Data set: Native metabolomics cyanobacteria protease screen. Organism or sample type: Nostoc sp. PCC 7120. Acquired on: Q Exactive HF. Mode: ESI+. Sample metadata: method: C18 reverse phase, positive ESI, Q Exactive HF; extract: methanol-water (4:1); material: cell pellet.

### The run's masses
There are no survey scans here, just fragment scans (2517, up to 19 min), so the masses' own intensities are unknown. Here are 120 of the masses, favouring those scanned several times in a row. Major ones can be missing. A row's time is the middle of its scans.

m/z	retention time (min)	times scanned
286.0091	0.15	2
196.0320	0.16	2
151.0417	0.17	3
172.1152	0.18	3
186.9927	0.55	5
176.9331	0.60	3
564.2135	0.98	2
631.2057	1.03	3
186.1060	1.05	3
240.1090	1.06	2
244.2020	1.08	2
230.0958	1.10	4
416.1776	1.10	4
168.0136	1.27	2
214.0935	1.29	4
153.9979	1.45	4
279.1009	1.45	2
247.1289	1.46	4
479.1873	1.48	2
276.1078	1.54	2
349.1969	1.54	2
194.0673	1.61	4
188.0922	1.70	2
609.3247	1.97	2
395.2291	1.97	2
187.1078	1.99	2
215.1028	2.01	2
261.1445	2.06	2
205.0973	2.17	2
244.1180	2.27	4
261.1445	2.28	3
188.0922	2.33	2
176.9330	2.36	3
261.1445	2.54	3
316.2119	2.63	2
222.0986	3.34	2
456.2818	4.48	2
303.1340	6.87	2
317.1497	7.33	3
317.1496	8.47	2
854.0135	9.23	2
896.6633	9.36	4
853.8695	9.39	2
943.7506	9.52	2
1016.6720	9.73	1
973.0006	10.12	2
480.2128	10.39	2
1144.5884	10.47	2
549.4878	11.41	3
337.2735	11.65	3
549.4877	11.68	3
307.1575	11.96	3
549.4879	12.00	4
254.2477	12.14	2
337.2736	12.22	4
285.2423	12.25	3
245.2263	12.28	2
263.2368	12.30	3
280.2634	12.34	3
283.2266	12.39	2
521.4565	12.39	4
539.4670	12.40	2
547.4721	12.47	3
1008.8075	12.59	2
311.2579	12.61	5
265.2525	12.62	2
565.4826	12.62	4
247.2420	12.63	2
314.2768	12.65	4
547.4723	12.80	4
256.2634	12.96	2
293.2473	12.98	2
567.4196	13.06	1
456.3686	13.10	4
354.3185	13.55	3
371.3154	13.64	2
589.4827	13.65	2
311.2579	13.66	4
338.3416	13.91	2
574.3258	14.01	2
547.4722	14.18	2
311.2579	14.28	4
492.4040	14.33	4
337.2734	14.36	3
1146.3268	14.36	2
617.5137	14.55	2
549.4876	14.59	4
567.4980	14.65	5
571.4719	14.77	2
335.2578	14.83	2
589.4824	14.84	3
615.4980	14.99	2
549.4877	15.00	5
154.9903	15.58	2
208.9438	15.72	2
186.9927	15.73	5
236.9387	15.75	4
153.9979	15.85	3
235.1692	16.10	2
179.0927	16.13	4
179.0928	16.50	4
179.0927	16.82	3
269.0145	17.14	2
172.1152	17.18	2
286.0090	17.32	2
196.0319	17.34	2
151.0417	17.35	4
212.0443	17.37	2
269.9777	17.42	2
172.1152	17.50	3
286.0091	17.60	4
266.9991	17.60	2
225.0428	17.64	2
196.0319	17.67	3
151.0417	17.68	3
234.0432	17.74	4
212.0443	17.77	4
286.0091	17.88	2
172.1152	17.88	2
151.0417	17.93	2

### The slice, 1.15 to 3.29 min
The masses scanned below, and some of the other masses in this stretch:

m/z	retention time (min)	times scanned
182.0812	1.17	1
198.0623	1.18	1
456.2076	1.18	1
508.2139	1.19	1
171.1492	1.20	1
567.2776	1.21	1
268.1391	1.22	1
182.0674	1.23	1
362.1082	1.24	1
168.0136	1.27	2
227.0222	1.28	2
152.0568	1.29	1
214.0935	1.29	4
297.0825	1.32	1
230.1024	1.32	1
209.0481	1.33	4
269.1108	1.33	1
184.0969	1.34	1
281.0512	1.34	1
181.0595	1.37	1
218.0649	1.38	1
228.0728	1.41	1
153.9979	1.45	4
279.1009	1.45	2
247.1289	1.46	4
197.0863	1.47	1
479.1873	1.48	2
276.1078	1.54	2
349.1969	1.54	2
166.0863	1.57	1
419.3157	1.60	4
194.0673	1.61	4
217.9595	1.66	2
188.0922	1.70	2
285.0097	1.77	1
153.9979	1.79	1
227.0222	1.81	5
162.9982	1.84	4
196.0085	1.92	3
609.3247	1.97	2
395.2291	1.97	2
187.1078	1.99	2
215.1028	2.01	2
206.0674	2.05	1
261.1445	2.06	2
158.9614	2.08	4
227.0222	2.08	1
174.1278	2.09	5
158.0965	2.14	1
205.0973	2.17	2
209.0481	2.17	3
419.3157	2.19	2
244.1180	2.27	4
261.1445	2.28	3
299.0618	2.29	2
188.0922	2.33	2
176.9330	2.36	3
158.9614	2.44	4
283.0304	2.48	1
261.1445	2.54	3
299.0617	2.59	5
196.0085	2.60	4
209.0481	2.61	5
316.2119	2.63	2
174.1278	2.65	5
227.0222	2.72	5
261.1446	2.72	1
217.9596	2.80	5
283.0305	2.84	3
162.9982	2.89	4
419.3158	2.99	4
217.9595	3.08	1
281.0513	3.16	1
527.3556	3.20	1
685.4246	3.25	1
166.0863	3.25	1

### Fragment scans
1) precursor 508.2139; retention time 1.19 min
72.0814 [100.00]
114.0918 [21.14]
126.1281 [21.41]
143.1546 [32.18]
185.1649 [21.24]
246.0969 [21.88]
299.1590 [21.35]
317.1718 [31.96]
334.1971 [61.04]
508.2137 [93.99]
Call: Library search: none. Formula: undetermined. By mass alone: 143.1546 C8H19N2+, 126.1281 C8H16N+, 114.0918 C6H12NO+, 72.0814 C4H10N+.

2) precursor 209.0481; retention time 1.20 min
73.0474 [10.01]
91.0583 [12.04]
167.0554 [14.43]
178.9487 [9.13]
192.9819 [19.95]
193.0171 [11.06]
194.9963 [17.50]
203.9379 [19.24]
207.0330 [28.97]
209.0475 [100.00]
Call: Reads as siloxane background ion. A better scan would help confirm this. Estimated probability 0.93.

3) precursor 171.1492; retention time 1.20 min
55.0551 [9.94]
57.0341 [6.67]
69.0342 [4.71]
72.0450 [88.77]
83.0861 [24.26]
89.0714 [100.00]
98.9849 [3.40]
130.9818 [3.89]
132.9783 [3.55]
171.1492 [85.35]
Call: Ion C9H19N2O+, likely [M+H]+ of C9H18N2O; structure open. Estimated probability 0.89.
Fragment ions: 55.0551 C4H7+ | 57.0341 C3H5O+ | 69.0342 C4H5O+ | 72.0450 C3H6NO+ (C6H13N lost) | 83.0861 C6H11+ (C3H8N2O lost) | 89.0714 C3H9N2O+ (C6H10 lost) | 171.1492 precursor
Structure candidates for C9H18N2O [M+H]+, most likely first: 3-Cyclohexyl-1,1-dimethylurea, CN(C)C(=O)NC1CCCCC1 0.28 | not listed 0.72

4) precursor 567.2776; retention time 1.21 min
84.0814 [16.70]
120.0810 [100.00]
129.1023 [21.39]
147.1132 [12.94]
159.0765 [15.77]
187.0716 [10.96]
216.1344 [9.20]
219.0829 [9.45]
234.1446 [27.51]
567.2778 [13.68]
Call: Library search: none. Formula: undetermined. By mass alone: 159.0765 C6H11N2O3+, 147.1132 C6H15N2O2+, 129.1023 C6H13N2O+, 120.0810 C8H10N+, 84.0814 C5H10N+. Possible markers: 120.0810 (phenylalanine immonium), 84.0814 (lysine or pipecolate immonium).

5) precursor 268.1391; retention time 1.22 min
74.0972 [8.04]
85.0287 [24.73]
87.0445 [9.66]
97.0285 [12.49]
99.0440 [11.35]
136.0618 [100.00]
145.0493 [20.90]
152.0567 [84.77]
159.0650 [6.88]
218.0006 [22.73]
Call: Ion formula probably C10H22NO7+. This spectrum alone may not be enough to confirm it. Estimated probability 0.82.
Fragment ions: 85.0287 C4H5O2+ | 87.0445 C4H7O2+ | 97.0285 C5H5O2+ | 99.0440 C5H7O2+ | 145.0493 C6H9O4+ | 152.0567 C4H10NO5+ | 159.0650 C7H11O4+

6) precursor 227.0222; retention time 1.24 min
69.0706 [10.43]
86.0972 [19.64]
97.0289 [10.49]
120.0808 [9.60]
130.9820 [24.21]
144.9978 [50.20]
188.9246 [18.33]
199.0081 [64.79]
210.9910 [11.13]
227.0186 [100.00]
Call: Reads as inorganic or metal-containing ion. A better scan would help confirm this. Estimated probability 0.78.

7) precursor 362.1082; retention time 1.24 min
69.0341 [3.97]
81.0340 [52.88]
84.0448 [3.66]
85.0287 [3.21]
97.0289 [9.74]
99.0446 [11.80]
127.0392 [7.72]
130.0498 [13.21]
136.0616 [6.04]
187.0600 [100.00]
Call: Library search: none. Formula: undetermined. By mass alone: 127.0392 C6H7O3+, 99.0446 C5H7O2+, 97.0289 C5H5O2+, 81.0340 C5H5O+.

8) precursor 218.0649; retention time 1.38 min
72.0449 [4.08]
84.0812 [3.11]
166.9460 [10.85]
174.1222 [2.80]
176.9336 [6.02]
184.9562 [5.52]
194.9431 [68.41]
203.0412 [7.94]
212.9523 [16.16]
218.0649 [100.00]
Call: Ion formula probably C7H9N5NaO2+. Another ion of the same compound would help confirm this.

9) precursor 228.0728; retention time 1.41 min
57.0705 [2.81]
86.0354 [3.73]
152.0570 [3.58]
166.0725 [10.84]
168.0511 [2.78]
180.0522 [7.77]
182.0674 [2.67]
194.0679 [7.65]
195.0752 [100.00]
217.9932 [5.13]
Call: Ion formula probably C7H10N5O4+. Another ion of the same compound would help confirm this.

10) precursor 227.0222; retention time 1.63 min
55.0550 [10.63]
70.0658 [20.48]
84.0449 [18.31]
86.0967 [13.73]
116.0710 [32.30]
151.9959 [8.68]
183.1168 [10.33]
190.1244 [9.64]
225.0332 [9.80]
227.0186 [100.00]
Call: Reads as inorganic or metal-containing ion. A better scan would help confirm this. Estimated probability 0.78.

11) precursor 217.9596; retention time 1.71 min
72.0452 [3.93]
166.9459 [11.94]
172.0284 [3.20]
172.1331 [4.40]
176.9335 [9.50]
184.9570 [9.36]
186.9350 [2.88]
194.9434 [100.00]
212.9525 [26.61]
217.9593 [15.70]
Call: Reads as inorganic or metal-containing ion. Estimated probability 0.80.

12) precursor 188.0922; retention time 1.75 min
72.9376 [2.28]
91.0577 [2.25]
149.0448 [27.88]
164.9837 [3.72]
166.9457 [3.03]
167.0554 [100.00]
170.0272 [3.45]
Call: Reads as siloxane background ion. Estimated probability 0.95.

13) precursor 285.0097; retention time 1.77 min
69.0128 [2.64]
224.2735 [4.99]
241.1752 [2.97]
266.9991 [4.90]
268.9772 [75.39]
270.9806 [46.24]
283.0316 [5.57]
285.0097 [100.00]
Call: Reads as inorganic or metal-containing ion. Estimated probability 0.80.

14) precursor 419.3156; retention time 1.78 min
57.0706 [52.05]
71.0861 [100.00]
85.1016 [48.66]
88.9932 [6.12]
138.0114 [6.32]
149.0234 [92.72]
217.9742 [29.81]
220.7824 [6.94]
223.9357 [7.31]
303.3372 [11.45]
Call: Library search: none. Formula: undetermined. By mass alone: 149.0234 C8H5O3+, 85.1016 C6H13+, 71.0861 C5H11+. Possible markers: 149.0234 (phthalate).

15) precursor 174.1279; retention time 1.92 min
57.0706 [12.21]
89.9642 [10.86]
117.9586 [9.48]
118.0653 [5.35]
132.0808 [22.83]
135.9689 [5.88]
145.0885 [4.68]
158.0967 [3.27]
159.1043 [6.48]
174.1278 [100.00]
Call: [M+H]+ of C12H15N; best candidate, uncertain: 2,2,4-Trimethyl-1,2-dihydroquinoline, CC1=CC(C)(C)Nc2ccccc21. Estimated probability 0.64.
Fragment ions: 57.0706 C4H9+ | 118.0653 C8H8N+ (C4H8 lost) | 132.0808 C9H10N+ (C3H6 lost) | 145.0885 C10H11N+• | 158.0967 C11H12N+ (CH4 lost) | 159.1043 C11H13N+• | 174.1278 precursor
Structure candidates for C12H15N [M+H]+, most likely first: 2,2,4-Trimethyl-1,2-dihydroquinoline, CC1=CC(C)(C)Nc2ccccc21 0.64 | 3-tert-butyl-1H-indole, CC(C)(C)c1c[nH]c2ccccc12 0.06 | 2-tert-butyl-3H-indole, CC(C)(C)C1=Nc2ccccc2C1 0.04 | not listed 0.26

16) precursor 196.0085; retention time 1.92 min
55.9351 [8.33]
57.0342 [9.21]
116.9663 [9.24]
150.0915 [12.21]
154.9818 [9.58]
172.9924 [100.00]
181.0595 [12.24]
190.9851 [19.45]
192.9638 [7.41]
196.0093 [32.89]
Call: Reads as inorganic or metal-containing ion. Estimated probability 0.80.

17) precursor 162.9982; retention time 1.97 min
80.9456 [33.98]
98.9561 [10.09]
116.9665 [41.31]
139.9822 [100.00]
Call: Reads as inorganic or metal-containing ion. Estimated probability 0.80.

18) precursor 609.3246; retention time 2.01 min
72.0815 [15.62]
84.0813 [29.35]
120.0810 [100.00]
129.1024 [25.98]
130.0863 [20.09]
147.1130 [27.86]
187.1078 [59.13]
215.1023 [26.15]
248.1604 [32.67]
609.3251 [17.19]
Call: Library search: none. Formula: undetermined. By mass alone: 147.1130 C6H15N2O2+, 130.0863 C6H12NO2+, 129.1024 C6H13N2O+, 120.0810 C8H10N+, 84.0813 C5H10N+. Possible markers: 120.0810 (phenylalanine immonium), 84.0813 (lysine or pipecolate immonium).

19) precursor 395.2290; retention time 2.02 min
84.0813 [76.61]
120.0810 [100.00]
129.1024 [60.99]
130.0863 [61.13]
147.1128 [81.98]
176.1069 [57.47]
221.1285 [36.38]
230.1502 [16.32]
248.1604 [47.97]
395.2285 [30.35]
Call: Ion C19H31N4O5+, likely [M+H]+ of C19H30N4O5; structure open. Estimated probability 0.85. Likely class: Polypeptides.
Fragment ions: 84.0813 C5H10N+ | 120.0810 C8H10N+ | 129.1024 C6H13N2O+ | 130.0863 C6H12NO2+ | 147.1128 C6H15N2O2+ | 176.1069 C11H14NO+ | 221.1285 C12H17N2O2+ | 230.1502 C10H20N3O3+ | 248.1604 C10H22N3O4+ | 395.2285 precursor
Structure candidates for C19H30N4O5 [M+H]+, most likely first: FTK, CC(O)C(NC(=O)C(N)Cc1ccccc1)C(=O)NC(CCCCN)C(=O)O 0.11 | threonylphenylalanyllysine, CC(O)C(N)C(=O)NC(Cc1ccccc1)C(=O)NC(CCCCN)C(=O)O 0.05 | not listed 0.84

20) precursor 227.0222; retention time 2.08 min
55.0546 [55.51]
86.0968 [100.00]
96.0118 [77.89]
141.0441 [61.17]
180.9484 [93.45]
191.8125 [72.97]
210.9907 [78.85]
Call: Reads as inorganic or metal-containing ion. A better scan would help confirm this. Estimated probability 0.78.

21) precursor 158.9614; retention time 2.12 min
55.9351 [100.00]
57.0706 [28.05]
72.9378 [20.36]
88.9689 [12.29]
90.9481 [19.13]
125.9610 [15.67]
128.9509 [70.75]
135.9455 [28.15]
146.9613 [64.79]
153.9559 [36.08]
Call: Reads as salt cluster ion. Estimated probability 0.80.

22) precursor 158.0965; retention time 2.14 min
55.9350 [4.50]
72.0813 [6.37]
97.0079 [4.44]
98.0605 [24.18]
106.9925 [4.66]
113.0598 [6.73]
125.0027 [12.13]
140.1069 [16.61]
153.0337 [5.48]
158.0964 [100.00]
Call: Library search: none. Formula: undetermined.

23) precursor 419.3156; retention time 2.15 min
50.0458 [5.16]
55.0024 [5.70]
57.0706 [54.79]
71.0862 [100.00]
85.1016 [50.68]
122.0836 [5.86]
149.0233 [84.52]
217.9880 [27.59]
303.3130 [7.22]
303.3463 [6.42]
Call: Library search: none. Formula: undetermined. By mass alone: 85.1016 C6H13+, 71.0862 C5H11+.

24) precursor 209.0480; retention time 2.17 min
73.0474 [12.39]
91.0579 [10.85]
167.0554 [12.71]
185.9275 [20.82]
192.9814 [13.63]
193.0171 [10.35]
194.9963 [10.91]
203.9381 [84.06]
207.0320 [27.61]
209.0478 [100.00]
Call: Reads as inorganic or metal-containing ion. A better scan would help confirm this. Estimated probability 0.78.

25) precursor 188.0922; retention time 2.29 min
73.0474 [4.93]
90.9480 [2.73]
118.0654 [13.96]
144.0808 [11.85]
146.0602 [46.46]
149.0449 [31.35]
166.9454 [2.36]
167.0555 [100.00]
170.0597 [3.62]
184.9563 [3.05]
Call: Reads as siloxane background ion. Estimated probability 0.95.

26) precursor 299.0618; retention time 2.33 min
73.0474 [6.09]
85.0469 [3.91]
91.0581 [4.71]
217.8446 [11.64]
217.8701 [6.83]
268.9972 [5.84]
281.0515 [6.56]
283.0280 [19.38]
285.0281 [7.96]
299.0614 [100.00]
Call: Reads as metal adduct ion. Estimated probability 0.52.

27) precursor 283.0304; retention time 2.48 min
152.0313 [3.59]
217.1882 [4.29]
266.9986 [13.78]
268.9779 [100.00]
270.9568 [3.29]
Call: Reads as inorganic or metal-containing ion. Estimated probability 0.80.

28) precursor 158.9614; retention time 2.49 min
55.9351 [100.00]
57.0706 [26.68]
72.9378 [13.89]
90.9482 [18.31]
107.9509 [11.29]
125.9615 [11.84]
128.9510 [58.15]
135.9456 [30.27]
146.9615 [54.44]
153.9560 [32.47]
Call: Reads as salt cluster ion. Estimated probability 0.80.

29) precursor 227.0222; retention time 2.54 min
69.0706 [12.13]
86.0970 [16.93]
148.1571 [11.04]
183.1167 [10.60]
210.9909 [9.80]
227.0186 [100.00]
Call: Reads as inorganic or metal-containing ion. A better scan would help confirm this. Estimated probability 0.78.

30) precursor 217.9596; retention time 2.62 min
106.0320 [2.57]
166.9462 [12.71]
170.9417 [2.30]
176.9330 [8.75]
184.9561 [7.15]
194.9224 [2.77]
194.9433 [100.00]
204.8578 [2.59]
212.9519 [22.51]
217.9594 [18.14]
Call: Reads as inorganic or metal-containing ion. Estimated probability 0.80.

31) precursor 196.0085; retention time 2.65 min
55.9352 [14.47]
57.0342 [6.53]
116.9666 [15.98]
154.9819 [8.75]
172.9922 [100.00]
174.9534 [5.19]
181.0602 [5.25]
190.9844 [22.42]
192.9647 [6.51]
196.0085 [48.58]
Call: Reads as inorganic or metal-containing ion. Estimated probability 0.80.

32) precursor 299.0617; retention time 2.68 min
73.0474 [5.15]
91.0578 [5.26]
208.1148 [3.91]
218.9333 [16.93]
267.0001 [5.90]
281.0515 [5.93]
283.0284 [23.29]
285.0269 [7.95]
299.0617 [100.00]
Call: Reads as metal adduct ion. Estimated probability 0.52.

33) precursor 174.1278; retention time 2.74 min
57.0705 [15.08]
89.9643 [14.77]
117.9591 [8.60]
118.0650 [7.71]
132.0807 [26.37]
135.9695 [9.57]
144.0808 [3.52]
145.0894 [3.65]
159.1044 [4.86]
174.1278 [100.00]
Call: [M+H]+ of C12H15N; best candidate, uncertain: 2,2,4-Trimethyl-1,2-dihydroquinoline, CC1=CC(C)(C)Nc2ccccc21. Estimated probability 0.65.
Fragment ions: 57.0705 C4H9+ | 118.0650 C8H8N+ (C4H8 lost) | 132.0807 C9H10N+ (C3H6 lost) | 144.0808 C10H10N+ (C2H6 lost) | 145.0894 C10H11N+• | 159.1044 C11H13N+• | 174.1278 precursor
Structure candidates for C12H15N [M+H]+, most likely first: 2,2,4-Trimethyl-1,2-dihydroquinoline, CC1=CC(C)(C)Nc2ccccc21 0.65 | 3-tert-butyl-1H-indole, CC(C)(C)c1c[nH]c2ccccc12 0.06 | 2-tert-butyl-3H-indole, CC(C)(C)C1=Nc2ccccc2C1 0.04 | not listed 0.25

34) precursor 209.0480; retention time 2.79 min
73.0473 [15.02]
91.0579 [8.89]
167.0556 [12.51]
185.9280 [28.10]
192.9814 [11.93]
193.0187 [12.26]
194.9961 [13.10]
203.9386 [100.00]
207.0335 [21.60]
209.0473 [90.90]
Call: Reads as inorganic or metal-containing ion. Estimated probability 0.80.

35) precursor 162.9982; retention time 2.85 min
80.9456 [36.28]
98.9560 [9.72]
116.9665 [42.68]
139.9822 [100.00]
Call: Reads as inorganic or metal-containing ion. Estimated probability 0.80.

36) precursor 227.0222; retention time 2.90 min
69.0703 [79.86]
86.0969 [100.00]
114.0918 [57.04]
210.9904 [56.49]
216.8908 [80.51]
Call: Reads as inorganic or metal-containing ion. A better scan would help confirm this. Estimated probability 0.78.

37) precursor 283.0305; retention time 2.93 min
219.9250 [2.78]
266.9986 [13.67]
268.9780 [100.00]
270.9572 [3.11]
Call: Reads as inorganic or metal-containing ion. Estimated probability 0.80.

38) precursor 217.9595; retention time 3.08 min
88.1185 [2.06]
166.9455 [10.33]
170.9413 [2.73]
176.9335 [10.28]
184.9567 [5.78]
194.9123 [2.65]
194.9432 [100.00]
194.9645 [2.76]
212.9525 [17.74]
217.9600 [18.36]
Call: Reads as inorganic or metal-containing ion. Estimated probability 0.80.

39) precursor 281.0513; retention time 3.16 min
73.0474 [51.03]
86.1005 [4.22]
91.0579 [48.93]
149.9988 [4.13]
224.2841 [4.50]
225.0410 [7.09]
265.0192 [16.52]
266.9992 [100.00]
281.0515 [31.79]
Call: Reads as siloxane background ion. Estimated probability 0.95.

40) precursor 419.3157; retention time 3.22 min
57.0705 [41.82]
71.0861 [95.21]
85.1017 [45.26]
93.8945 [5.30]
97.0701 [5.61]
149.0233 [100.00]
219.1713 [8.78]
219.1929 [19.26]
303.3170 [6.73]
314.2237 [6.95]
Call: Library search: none. Formula: undetermined. By mass alone: 85.1017 C6H13+, 71.0861 C5H11+, 57.0705 C4H9+.

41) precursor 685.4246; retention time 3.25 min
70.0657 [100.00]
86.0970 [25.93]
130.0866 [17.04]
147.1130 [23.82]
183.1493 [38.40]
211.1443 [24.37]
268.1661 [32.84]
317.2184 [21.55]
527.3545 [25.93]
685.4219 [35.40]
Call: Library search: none. Formula: undetermined. By mass alone: 147.1130 C6H15N2O2+, 130.0866 C6H12NO2+, 86.0970 C5H12N+, 70.0657 C4H8N+. Possible markers: 86.0970 (leucine or isoleucine immonium), 70.0657 (proline immonium).

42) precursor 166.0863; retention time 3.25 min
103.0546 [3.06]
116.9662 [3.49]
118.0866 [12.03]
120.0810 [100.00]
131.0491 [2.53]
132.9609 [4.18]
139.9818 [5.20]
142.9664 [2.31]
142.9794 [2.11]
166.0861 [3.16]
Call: [M+H]+ of C9H11NO2; probably Phenylalanine, NC(Cc1ccccc1)C(=O)O or a near isomer. Estimated probability 0.71.
Fragment ions: 120.0810 C8H10N+ (CH2O2 lost) | 166.0861 precursor
Structure candidates for C9H11NO2 [M+H]+, most likely first: Phenylalanine, NC(Cc1ccccc1)C(=O)O 0.45 | not listed 0.55

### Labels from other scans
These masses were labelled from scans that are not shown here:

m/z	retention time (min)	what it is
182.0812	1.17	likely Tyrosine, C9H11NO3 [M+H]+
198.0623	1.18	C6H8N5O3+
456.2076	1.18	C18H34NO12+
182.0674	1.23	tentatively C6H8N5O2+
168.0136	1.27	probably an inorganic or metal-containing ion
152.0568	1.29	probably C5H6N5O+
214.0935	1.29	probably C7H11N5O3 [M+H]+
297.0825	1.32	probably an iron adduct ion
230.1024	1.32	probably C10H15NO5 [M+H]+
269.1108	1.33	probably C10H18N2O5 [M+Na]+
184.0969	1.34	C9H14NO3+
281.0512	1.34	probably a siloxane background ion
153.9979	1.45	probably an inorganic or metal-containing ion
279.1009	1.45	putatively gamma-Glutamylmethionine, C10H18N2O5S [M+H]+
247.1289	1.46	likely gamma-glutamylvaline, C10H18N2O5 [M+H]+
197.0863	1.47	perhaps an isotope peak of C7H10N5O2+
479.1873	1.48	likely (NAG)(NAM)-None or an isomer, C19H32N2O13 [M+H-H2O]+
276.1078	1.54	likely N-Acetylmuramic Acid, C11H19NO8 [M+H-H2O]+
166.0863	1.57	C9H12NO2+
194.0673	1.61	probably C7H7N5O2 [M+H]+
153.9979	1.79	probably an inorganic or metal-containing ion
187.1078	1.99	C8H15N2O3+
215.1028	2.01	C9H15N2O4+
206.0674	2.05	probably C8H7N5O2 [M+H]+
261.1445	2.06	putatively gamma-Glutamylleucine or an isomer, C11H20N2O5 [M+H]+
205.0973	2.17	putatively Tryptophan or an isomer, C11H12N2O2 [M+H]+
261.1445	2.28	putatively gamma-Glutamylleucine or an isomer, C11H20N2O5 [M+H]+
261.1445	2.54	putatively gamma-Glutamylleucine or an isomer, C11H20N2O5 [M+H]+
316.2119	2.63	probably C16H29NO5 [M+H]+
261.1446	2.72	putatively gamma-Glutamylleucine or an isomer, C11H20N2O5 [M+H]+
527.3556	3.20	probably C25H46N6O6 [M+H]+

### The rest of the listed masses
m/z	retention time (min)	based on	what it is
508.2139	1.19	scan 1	no label
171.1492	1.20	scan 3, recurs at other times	probably C9H18N2O [M+H]+ (perhaps background, or a peak's tail)
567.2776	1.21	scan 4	no label
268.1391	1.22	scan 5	tentatively C10H22NO7+
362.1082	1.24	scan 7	no label
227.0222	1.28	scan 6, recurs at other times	probably an inorganic or metal-containing ion (perhaps background, or a peak's tail)
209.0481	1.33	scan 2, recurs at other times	probably a siloxane background ion (perhaps background, or a peak's tail)
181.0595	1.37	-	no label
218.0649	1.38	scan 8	tentatively C7H9N5NaO2+
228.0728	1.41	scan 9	tentatively C7H10N5O4+
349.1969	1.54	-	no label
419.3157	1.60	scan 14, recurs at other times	no label (perhaps background, or a peak's tail)
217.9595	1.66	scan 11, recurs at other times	probably an inorganic or metal-containing ion (perhaps background, or a peak's tail)
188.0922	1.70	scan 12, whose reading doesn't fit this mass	no label
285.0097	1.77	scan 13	probably an inorganic or metal-containing ion
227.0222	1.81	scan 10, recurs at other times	probably an inorganic or metal-containing ion (perhaps background, or a peak's tail)
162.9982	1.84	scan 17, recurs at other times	probably an inorganic or metal-containing ion (perhaps background, or a peak's tail)
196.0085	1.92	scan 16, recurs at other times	probably an inorganic or metal-containing ion (perhaps background, or a peak's tail)
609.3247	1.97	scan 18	no label
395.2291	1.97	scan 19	probably C19H30N4O5 [M+H]+
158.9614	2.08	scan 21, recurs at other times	probably a salt cluster ion (perhaps background, or a peak's tail)
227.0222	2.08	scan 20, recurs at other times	probably an inorganic or metal-containing ion (perhaps background, or a peak's tail)
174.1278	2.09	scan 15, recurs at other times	tentatively 2,2,4-Trimethyl-1,2-dihydroquinoline, C12H15N [M+H]+, usually a lab contaminant (perhaps background, or a peak's tail)
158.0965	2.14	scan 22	no label
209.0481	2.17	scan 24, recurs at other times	probably an inorganic or metal-containing ion (perhaps background, or a peak's tail)
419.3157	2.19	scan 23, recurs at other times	no label (perhaps background, or a peak's tail)
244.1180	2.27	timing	probably [M+H-NH3]+ of the molecule that gives 261.1445 (putatively gamma-Glutamylleucine or an isomer)
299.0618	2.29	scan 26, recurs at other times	probably a metal adduct ion (perhaps background, or a peak's tail)
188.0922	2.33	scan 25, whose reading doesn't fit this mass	no label
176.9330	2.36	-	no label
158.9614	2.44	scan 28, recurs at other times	probably a salt cluster ion (perhaps background, or a peak's tail)
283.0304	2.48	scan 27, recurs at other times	probably an inorganic or metal-containing ion (perhaps background, or a peak's tail)
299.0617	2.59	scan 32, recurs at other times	probably a metal adduct ion (perhaps background, or a peak's tail)
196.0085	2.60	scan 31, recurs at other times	probably an inorganic or metal-containing ion (perhaps background, or a peak's tail)
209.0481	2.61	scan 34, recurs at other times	probably an inorganic or metal-containing ion (perhaps background, or a peak's tail)
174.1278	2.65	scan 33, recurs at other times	tentatively 2,2,4-Trimethyl-1,2-dihydroquinoline, C12H15N [M+H]+, usually a lab contaminant (perhaps background, or a peak's tail)
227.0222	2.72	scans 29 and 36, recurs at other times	probably an inorganic or metal-containing ion (perhaps background, or a peak's tail)
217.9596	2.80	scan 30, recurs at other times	probably an inorganic or metal-containing ion (perhaps background, or a peak's tail)
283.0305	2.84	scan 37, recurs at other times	probably an inorganic or metal-containing ion (perhaps background, or a peak's tail)
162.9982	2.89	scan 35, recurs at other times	probably an inorganic or metal-containing ion (perhaps background, or a peak's tail)
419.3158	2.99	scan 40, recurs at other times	no label (perhaps background, or a peak's tail)
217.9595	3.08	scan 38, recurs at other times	probably an inorganic or metal-containing ion (perhaps background, or a peak's tail)
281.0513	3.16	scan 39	probably a siloxane background ion
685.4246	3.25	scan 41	no label
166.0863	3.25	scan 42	likely Phenylalanine or an isomer, C9H11NO2 [M+H]+

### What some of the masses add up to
- At 2.28 min, 2 masses probably come from one molecule, putatively gamma-Glutamylleucine or an isomer (C11H20N2O5): 261.1445 [M+H]+ and 244.1180 [M+H-NH3]+.